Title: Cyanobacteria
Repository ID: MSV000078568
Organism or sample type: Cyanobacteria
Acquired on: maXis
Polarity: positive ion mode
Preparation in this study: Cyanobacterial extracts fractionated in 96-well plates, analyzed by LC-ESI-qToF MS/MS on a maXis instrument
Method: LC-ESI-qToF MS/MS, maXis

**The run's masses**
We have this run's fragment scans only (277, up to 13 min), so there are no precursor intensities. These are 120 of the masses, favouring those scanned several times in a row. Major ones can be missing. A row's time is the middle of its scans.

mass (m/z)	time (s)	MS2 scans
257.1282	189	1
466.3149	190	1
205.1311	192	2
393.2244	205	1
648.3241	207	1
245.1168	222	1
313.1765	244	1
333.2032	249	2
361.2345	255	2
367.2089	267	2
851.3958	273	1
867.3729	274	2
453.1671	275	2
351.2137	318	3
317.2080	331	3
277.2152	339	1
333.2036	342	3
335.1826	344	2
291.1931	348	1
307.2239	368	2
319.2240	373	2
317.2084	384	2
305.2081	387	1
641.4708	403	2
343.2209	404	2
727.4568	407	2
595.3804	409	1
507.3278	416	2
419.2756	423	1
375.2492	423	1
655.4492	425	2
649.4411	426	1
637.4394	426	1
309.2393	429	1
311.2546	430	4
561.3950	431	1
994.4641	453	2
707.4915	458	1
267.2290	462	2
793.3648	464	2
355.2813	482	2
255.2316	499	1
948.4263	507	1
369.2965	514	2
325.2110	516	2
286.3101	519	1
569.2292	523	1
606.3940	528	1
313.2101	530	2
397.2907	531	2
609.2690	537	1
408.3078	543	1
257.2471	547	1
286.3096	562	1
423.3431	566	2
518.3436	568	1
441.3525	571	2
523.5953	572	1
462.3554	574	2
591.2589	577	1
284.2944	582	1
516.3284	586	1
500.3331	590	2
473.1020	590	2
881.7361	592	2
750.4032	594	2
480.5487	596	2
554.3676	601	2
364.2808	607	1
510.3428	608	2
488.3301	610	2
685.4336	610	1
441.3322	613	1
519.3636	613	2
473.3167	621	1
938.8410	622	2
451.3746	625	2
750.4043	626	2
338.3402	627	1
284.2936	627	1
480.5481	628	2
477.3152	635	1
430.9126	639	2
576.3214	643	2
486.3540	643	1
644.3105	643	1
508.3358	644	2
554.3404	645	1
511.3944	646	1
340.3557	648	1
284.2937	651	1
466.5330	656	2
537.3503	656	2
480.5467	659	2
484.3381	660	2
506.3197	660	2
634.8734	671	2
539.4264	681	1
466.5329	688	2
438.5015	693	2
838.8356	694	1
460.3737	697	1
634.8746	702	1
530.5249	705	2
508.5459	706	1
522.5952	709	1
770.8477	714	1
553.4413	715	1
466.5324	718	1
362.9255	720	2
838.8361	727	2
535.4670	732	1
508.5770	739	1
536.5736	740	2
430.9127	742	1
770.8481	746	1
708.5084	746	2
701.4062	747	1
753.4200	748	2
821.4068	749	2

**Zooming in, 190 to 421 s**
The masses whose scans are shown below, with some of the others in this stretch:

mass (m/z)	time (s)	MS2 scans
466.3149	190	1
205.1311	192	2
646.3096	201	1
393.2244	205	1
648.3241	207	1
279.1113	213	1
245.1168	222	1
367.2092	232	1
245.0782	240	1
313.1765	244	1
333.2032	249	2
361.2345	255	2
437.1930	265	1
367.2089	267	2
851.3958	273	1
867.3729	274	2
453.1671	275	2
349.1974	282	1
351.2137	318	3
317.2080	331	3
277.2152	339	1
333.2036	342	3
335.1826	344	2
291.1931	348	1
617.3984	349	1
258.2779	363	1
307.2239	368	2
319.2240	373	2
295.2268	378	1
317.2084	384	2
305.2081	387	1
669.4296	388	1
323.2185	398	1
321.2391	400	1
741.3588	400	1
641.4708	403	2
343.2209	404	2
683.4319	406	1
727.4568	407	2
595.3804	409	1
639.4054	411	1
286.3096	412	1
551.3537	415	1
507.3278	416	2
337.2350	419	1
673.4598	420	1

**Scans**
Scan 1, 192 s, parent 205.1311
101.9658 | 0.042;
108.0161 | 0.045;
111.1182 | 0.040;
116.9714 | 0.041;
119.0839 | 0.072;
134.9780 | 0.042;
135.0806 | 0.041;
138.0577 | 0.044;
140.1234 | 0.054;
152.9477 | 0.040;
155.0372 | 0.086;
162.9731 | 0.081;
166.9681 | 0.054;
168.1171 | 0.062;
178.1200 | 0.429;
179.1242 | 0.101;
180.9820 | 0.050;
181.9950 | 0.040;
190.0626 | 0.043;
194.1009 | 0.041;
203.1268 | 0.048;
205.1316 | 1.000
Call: Ion formula C10H18N2NaO+; adduct and structure open. This scan alone may not settle the call.

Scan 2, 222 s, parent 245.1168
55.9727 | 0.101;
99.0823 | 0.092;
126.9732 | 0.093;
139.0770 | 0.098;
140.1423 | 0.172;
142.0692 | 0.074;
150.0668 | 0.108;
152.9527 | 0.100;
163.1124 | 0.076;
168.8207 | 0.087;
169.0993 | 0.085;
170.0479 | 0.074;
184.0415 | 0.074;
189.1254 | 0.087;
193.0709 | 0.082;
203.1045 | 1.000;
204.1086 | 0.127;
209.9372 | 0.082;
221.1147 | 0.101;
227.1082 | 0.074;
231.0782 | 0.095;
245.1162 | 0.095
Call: Best ion formula, uncertain: C15H17O3+. Estimated probability 0.59.
Annotated peaks:
- 245.1162 = precursor
- 227.1082 = C15H15O2+
- 203.1045 = C13H15O2+
- 189.1254 = C13H17O+
- 169.0993 = C13H13+
- 163.1124 = C11H15O+
- 139.0770 = C8H11O2+

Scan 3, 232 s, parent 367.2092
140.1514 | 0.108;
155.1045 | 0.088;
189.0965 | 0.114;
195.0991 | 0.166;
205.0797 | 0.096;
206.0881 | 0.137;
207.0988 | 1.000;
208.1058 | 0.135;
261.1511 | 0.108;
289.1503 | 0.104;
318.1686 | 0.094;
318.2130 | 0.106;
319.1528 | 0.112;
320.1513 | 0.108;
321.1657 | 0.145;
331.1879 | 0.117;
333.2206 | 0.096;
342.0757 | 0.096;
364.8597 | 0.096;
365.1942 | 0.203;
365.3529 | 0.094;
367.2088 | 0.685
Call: Ion C18H32NaO6+, likely [M+Na]+ of C18H32O6; structure open. This scan alone may not settle the call. Estimated probability 0.84.
Annotated peaks:
- 367.2088 = precursor
- 321.1657 = C16H26NaO5+
- 261.1511 = C16H21O3+
- 207.0988 = C10H16NaO3+
- 155.1045 = C7H16NaO2+

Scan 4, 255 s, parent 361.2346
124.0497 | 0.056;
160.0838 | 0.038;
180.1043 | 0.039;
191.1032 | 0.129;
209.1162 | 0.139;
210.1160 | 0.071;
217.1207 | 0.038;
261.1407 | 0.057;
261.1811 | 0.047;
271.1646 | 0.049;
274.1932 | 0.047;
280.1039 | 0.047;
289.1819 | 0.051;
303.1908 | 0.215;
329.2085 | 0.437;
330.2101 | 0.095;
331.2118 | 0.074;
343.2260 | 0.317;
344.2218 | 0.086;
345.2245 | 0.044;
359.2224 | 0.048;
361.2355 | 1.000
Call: Best ion formula, uncertain: C22H33O4+. This scan alone may not settle the call. Estimated probability 0.69.
Annotated peaks:
- 361.2355 = precursor
- 343.2260 = C22H31O3+
- 329.2085 = C21H29O3+
- 289.1819 = C18H25O3+
- 217.1207 = C14H17O2+
- 209.1162 = C12H17O3+

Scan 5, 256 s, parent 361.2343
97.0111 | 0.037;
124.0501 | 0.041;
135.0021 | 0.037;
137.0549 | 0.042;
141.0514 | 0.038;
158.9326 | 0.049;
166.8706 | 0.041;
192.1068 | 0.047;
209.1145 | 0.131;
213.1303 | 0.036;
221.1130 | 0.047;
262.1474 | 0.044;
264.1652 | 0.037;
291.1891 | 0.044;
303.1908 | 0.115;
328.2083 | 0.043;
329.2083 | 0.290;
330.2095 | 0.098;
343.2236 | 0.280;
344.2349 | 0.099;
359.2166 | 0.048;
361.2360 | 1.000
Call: Best ion formula, uncertain: C22H33O4+. This scan alone may not settle the call.

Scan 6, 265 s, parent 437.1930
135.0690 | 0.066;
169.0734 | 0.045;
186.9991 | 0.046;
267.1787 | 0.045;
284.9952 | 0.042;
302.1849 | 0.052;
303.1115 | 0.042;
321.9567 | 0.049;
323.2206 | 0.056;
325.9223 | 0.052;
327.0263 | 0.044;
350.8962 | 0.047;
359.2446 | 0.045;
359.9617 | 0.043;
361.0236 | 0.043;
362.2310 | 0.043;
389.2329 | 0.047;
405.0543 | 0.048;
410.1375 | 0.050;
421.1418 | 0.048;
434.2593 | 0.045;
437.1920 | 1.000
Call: Best ion formula, uncertain: C24H30NaO6+. This ion alone may not settle the call.

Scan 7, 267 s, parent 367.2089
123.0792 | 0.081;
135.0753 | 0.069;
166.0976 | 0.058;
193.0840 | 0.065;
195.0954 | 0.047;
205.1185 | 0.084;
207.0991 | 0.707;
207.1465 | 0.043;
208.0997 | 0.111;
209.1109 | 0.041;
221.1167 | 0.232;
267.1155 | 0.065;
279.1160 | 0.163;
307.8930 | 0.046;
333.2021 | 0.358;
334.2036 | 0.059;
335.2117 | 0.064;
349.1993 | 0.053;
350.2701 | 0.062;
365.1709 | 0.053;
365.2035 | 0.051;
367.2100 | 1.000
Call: A weak lead: FA 18:2;O4, C18H32O6, [M+Na]+. Estimated probability 0.51.
Annotated peaks:
- 349.1993 = C18H30NaO5+
- 221.1167 = C11H18NaO3+
- 207.0991 = C10H16NaO3+
- 205.1185 = C11H18NaO2+

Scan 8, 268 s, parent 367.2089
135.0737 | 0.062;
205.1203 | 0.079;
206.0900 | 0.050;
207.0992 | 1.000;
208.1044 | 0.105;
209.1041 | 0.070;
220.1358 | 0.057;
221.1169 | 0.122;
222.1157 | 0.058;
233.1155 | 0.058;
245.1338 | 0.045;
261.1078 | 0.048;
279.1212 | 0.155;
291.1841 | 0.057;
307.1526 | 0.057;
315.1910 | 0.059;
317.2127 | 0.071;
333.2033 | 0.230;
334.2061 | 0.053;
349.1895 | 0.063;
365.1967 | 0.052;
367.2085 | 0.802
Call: A weak lead: FA 18:2;O4, C18H32O6, [M+Na]+. This scan alone may not settle the call. Estimated probability 0.51.
Annotated peaks:
- 367.2085 = precursor
- 307.1526 = C15H24NaO5+
- 279.1212 = C13H20NaO5+
- 245.1338 = C10H22NaO5+
- 233.1155 = C12H18NaO3+
- 221.1169 = C11H18NaO3+
- 207.0992 = C10H16NaO3+
- 205.1203 = C11H18NaO2+

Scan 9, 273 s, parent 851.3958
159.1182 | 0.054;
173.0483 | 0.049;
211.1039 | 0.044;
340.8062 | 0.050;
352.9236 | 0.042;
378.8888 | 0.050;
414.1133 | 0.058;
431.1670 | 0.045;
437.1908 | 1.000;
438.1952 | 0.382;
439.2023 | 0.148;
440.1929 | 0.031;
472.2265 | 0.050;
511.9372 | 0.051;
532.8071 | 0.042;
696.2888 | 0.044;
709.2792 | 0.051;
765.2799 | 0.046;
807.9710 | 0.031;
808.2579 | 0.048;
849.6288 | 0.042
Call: Best ion formula, uncertain: C48H60NaO12+. Estimated probability 0.79.
Annotated peaks:
- 765.2799 = C42H46NaO12+
- 159.1182 = C12H15+

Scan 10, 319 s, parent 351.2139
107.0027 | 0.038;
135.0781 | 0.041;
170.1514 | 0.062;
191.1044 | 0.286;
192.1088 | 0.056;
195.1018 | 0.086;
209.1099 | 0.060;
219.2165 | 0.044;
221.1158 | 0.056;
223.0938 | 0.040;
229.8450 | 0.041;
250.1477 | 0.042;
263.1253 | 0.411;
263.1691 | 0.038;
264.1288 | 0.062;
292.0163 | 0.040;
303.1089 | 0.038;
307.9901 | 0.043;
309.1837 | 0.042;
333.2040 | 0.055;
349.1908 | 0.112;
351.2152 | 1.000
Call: Best ion formula, uncertain: C18H32NaO5+. This ion alone may not settle the call. Estimated probability 0.54.
Annotated peaks:
- 351.2152 = precursor
- 333.2040 = C18H30NaO4+
- 263.1253 = C13H20NaO4+
- 223.0938 = C10H16NaO4+
- 221.1158 = C11H18NaO3+
- 195.1018 = C11H15O3+
- 135.0781 = C7H12NaO+

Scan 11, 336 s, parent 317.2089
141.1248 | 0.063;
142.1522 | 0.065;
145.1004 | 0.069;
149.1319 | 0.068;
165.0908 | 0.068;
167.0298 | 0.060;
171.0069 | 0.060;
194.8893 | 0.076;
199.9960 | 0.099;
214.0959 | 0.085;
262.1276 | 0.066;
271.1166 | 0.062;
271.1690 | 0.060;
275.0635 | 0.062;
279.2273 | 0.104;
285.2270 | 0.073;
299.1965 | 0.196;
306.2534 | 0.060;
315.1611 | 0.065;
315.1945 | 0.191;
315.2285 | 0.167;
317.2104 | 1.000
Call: Best ion formula, uncertain: C20H29O3+. This scan alone may not settle the call.

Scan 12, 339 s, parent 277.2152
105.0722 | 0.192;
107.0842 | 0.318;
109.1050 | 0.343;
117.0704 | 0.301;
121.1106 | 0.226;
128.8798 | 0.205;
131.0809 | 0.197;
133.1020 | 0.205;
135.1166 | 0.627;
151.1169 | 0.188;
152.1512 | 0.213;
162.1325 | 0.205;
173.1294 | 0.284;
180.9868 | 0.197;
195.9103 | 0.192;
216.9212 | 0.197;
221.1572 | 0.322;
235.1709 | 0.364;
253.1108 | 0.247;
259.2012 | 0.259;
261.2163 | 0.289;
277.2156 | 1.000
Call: Best ion formula, uncertain: C18H29O2+.

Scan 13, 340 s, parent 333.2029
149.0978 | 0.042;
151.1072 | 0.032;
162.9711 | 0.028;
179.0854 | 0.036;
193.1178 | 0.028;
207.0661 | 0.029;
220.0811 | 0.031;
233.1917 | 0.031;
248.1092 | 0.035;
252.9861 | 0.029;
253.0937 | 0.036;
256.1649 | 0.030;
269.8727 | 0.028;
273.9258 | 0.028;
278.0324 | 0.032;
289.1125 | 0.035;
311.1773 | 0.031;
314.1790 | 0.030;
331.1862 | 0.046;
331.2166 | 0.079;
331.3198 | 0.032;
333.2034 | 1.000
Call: Best ion formula, uncertain: C18H30NaO4+. This scan alone may not settle the call.

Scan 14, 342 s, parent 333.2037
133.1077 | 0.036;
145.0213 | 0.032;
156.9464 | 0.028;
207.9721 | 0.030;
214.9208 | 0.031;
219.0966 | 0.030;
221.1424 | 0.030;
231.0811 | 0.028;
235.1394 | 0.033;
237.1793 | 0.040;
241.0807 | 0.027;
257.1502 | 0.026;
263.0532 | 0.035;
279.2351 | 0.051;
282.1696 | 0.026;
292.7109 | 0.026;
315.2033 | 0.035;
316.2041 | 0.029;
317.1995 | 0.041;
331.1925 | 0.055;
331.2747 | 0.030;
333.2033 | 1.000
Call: Best ion formula, uncertain: C18H30NaO4+. This scan alone may not settle the call.

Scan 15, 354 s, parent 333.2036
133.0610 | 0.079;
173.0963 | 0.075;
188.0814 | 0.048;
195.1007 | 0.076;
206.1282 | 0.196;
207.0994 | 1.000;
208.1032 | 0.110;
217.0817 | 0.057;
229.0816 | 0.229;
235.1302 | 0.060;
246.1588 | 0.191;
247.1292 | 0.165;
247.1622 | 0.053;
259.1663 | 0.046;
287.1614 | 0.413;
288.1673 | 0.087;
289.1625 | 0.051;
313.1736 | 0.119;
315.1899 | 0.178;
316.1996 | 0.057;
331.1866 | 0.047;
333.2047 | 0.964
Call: Ion C18H30NaO4+, likely [M+Na]+ of C18H30O4; structure open. Estimated probability 0.81.
Annotated peaks:
- 333.2047 = precursor
- 315.1899 = C18H28NaO3+
- 287.1614 = C16H24NaO3+
- 247.1292 = C13H20NaO3+
- 217.0817 = C11H14NaO3+
- 173.0963 = C12H13O+
- 133.0610 = C7H10NaO+

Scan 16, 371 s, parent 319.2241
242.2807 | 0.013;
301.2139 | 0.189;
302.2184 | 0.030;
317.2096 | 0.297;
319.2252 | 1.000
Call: Best ion formula, uncertain: C18H32NaO3+.

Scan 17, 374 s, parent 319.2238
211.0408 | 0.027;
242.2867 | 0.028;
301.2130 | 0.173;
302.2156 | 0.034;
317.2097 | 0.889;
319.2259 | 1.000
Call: Best ion formula, uncertain: C18H32NaO3+. This ion alone may not settle the call.

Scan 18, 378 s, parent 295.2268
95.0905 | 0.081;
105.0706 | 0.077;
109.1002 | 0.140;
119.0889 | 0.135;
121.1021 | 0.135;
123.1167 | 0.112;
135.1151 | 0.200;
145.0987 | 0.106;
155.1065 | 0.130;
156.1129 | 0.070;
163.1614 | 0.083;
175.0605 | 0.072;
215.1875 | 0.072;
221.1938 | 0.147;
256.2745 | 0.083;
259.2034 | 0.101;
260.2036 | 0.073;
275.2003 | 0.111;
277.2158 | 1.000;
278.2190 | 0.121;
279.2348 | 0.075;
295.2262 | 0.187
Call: Ion formula C18H31O3+; adduct and structure open. Estimated probability 0.99.
Annotated peaks:
- 295.2262 = precursor
- 277.2158 = C18H29O2+
- 259.2034 = C18H27O+
- 155.1065 = C9H15O2+
- 135.1151 = C10H15+
- 123.1167 = C9H15+
- 121.1021 = C9H13+
- 109.1002 = C8H13+
- 105.0706 = C8H9+

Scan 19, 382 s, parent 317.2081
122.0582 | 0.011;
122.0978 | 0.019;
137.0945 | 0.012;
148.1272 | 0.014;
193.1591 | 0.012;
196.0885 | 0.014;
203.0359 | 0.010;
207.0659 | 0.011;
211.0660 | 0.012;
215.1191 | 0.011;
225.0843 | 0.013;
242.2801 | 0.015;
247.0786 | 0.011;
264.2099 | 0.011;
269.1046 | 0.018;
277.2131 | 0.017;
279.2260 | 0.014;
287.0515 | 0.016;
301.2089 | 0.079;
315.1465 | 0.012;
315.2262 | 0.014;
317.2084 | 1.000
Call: Ion formula C18H30NaO3+; adduct and structure open. This ion alone may not settle the call.

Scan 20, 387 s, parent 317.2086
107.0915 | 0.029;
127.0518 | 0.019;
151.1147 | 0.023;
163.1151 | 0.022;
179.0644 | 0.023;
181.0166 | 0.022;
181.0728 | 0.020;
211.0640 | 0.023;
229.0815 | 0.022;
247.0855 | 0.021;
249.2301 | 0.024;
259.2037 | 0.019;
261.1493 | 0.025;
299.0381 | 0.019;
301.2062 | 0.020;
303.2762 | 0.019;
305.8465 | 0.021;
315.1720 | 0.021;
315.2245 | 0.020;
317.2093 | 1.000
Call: Best ion formula, uncertain: C20H29O3+. This scan alone may not settle the call.

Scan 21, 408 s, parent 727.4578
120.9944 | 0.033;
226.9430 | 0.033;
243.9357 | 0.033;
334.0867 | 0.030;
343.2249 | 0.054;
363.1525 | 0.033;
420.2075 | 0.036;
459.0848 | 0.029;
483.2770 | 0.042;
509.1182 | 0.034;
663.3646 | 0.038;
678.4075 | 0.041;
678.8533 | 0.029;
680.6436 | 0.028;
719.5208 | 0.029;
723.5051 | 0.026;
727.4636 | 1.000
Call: Best ion formula, uncertain: C38H62N4NaO8+. The selected precursor is its M+2 isotope peak. Estimated probability 0.53.

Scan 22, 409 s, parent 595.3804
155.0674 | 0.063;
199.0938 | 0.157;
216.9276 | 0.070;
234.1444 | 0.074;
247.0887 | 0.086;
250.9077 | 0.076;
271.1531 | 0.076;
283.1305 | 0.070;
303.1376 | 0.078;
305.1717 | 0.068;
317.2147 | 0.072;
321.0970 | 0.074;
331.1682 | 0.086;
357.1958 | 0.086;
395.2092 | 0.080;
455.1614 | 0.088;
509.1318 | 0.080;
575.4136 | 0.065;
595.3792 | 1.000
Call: Best ion formula, uncertain: C31H56NaO9+.

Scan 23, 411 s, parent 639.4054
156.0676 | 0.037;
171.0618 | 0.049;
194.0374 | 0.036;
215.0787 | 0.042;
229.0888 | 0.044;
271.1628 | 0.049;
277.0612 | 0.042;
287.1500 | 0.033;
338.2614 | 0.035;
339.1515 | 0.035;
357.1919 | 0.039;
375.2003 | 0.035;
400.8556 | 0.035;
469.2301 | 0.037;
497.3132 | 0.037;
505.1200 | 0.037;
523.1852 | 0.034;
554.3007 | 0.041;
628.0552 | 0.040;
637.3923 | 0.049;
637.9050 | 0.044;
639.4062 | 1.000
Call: Best ion formula, uncertain: C33H60NaO10+. This ion alone may not settle the call.

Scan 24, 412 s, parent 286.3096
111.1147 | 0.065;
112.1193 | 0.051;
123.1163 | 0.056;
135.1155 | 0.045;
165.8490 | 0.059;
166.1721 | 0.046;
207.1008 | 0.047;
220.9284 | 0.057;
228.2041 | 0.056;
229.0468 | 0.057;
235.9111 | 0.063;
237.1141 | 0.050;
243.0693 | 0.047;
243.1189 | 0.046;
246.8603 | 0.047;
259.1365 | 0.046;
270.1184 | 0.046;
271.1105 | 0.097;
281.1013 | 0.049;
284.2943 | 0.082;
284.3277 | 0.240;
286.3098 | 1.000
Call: Best ion formula, uncertain: C18H40NO+. This scan alone may not settle the call.

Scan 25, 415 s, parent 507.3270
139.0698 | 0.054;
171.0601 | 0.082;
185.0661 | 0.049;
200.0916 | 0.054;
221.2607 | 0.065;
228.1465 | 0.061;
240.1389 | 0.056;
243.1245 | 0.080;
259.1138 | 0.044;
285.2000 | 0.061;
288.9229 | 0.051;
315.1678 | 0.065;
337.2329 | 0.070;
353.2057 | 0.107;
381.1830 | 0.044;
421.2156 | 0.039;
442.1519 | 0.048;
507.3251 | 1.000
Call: Best ion formula, uncertain: C27H48NaO7+. This ion alone may not settle the call.

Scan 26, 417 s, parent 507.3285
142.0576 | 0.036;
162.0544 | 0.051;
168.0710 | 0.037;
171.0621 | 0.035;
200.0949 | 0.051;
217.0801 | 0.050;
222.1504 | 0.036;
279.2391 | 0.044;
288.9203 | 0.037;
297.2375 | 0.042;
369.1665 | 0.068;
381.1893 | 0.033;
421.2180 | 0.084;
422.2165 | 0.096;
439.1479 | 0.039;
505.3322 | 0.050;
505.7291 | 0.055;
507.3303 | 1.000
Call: Best ion formula, uncertain: C27H48NaO7+. This ion alone may not settle the call.

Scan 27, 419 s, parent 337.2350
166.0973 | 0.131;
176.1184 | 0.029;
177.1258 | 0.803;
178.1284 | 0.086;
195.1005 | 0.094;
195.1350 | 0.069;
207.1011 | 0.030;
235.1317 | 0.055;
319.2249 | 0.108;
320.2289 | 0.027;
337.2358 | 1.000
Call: Ion C18H34NaO4+, likely [M+Na]+ of C18H34O4; structure open. Estimated probability 0.94.
Annotated peaks:
- 337.2358 = precursor
- 319.2249 = C18H32NaO3+
- 235.1317 = C12H20NaO3+
- 195.1350 = C10H20NaO2+
- 195.1005 = C9H16NaO3+

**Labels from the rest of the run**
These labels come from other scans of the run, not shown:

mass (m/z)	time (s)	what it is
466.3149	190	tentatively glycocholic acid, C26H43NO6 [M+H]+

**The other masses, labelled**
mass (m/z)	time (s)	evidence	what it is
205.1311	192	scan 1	probably C10H18N2NaO+
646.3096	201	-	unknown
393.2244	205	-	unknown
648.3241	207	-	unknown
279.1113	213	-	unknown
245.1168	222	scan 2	tentatively C15H17O3+
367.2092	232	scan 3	probably C18H32O6 [M+Na]+
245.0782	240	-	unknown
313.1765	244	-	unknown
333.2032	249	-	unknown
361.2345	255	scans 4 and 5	tentatively C22H33O4+
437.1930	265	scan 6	tentatively C24H30NaO6+
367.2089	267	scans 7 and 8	tentatively FA 18:2;O4, C18H32O6 [M+Na]+
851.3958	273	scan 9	tentatively C48H60NaO12+
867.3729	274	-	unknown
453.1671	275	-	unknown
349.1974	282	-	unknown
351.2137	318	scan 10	tentatively C18H32NaO5+
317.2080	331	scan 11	tentatively C20H29O3+
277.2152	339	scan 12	tentatively C18H29O2+
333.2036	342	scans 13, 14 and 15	probably C18H30O4 [M+Na]+
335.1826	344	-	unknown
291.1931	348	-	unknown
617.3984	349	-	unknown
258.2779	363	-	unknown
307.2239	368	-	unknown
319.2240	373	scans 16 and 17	tentatively C18H32NaO3+
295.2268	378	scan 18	C18H31O3+
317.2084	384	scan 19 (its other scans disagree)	probably C18H30NaO3+
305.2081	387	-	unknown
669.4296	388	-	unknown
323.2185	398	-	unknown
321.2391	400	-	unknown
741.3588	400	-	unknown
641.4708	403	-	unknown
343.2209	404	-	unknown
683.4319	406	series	probably an ethoxylated polymer, in a series 44.026 Da apart in neutral mass
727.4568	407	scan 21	perhaps an isotope peak of C38H62N4NaO8+, in a PEG-type series, so probably a contaminant
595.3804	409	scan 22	tentatively C31H56NaO9+, in a PEG-type series, so probably a contaminant
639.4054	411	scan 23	tentatively C33H60NaO10+, in a PEG-type series, so probably a contaminant
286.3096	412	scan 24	tentatively C18H40NO+
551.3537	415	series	probably an ethoxylated polymer, in a series 44.026 Da apart in neutral mass
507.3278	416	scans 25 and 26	tentatively C27H48NaO7+, in a PEG-type series, so probably a contaminant
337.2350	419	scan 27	probably C18H34O4 [M+Na]+
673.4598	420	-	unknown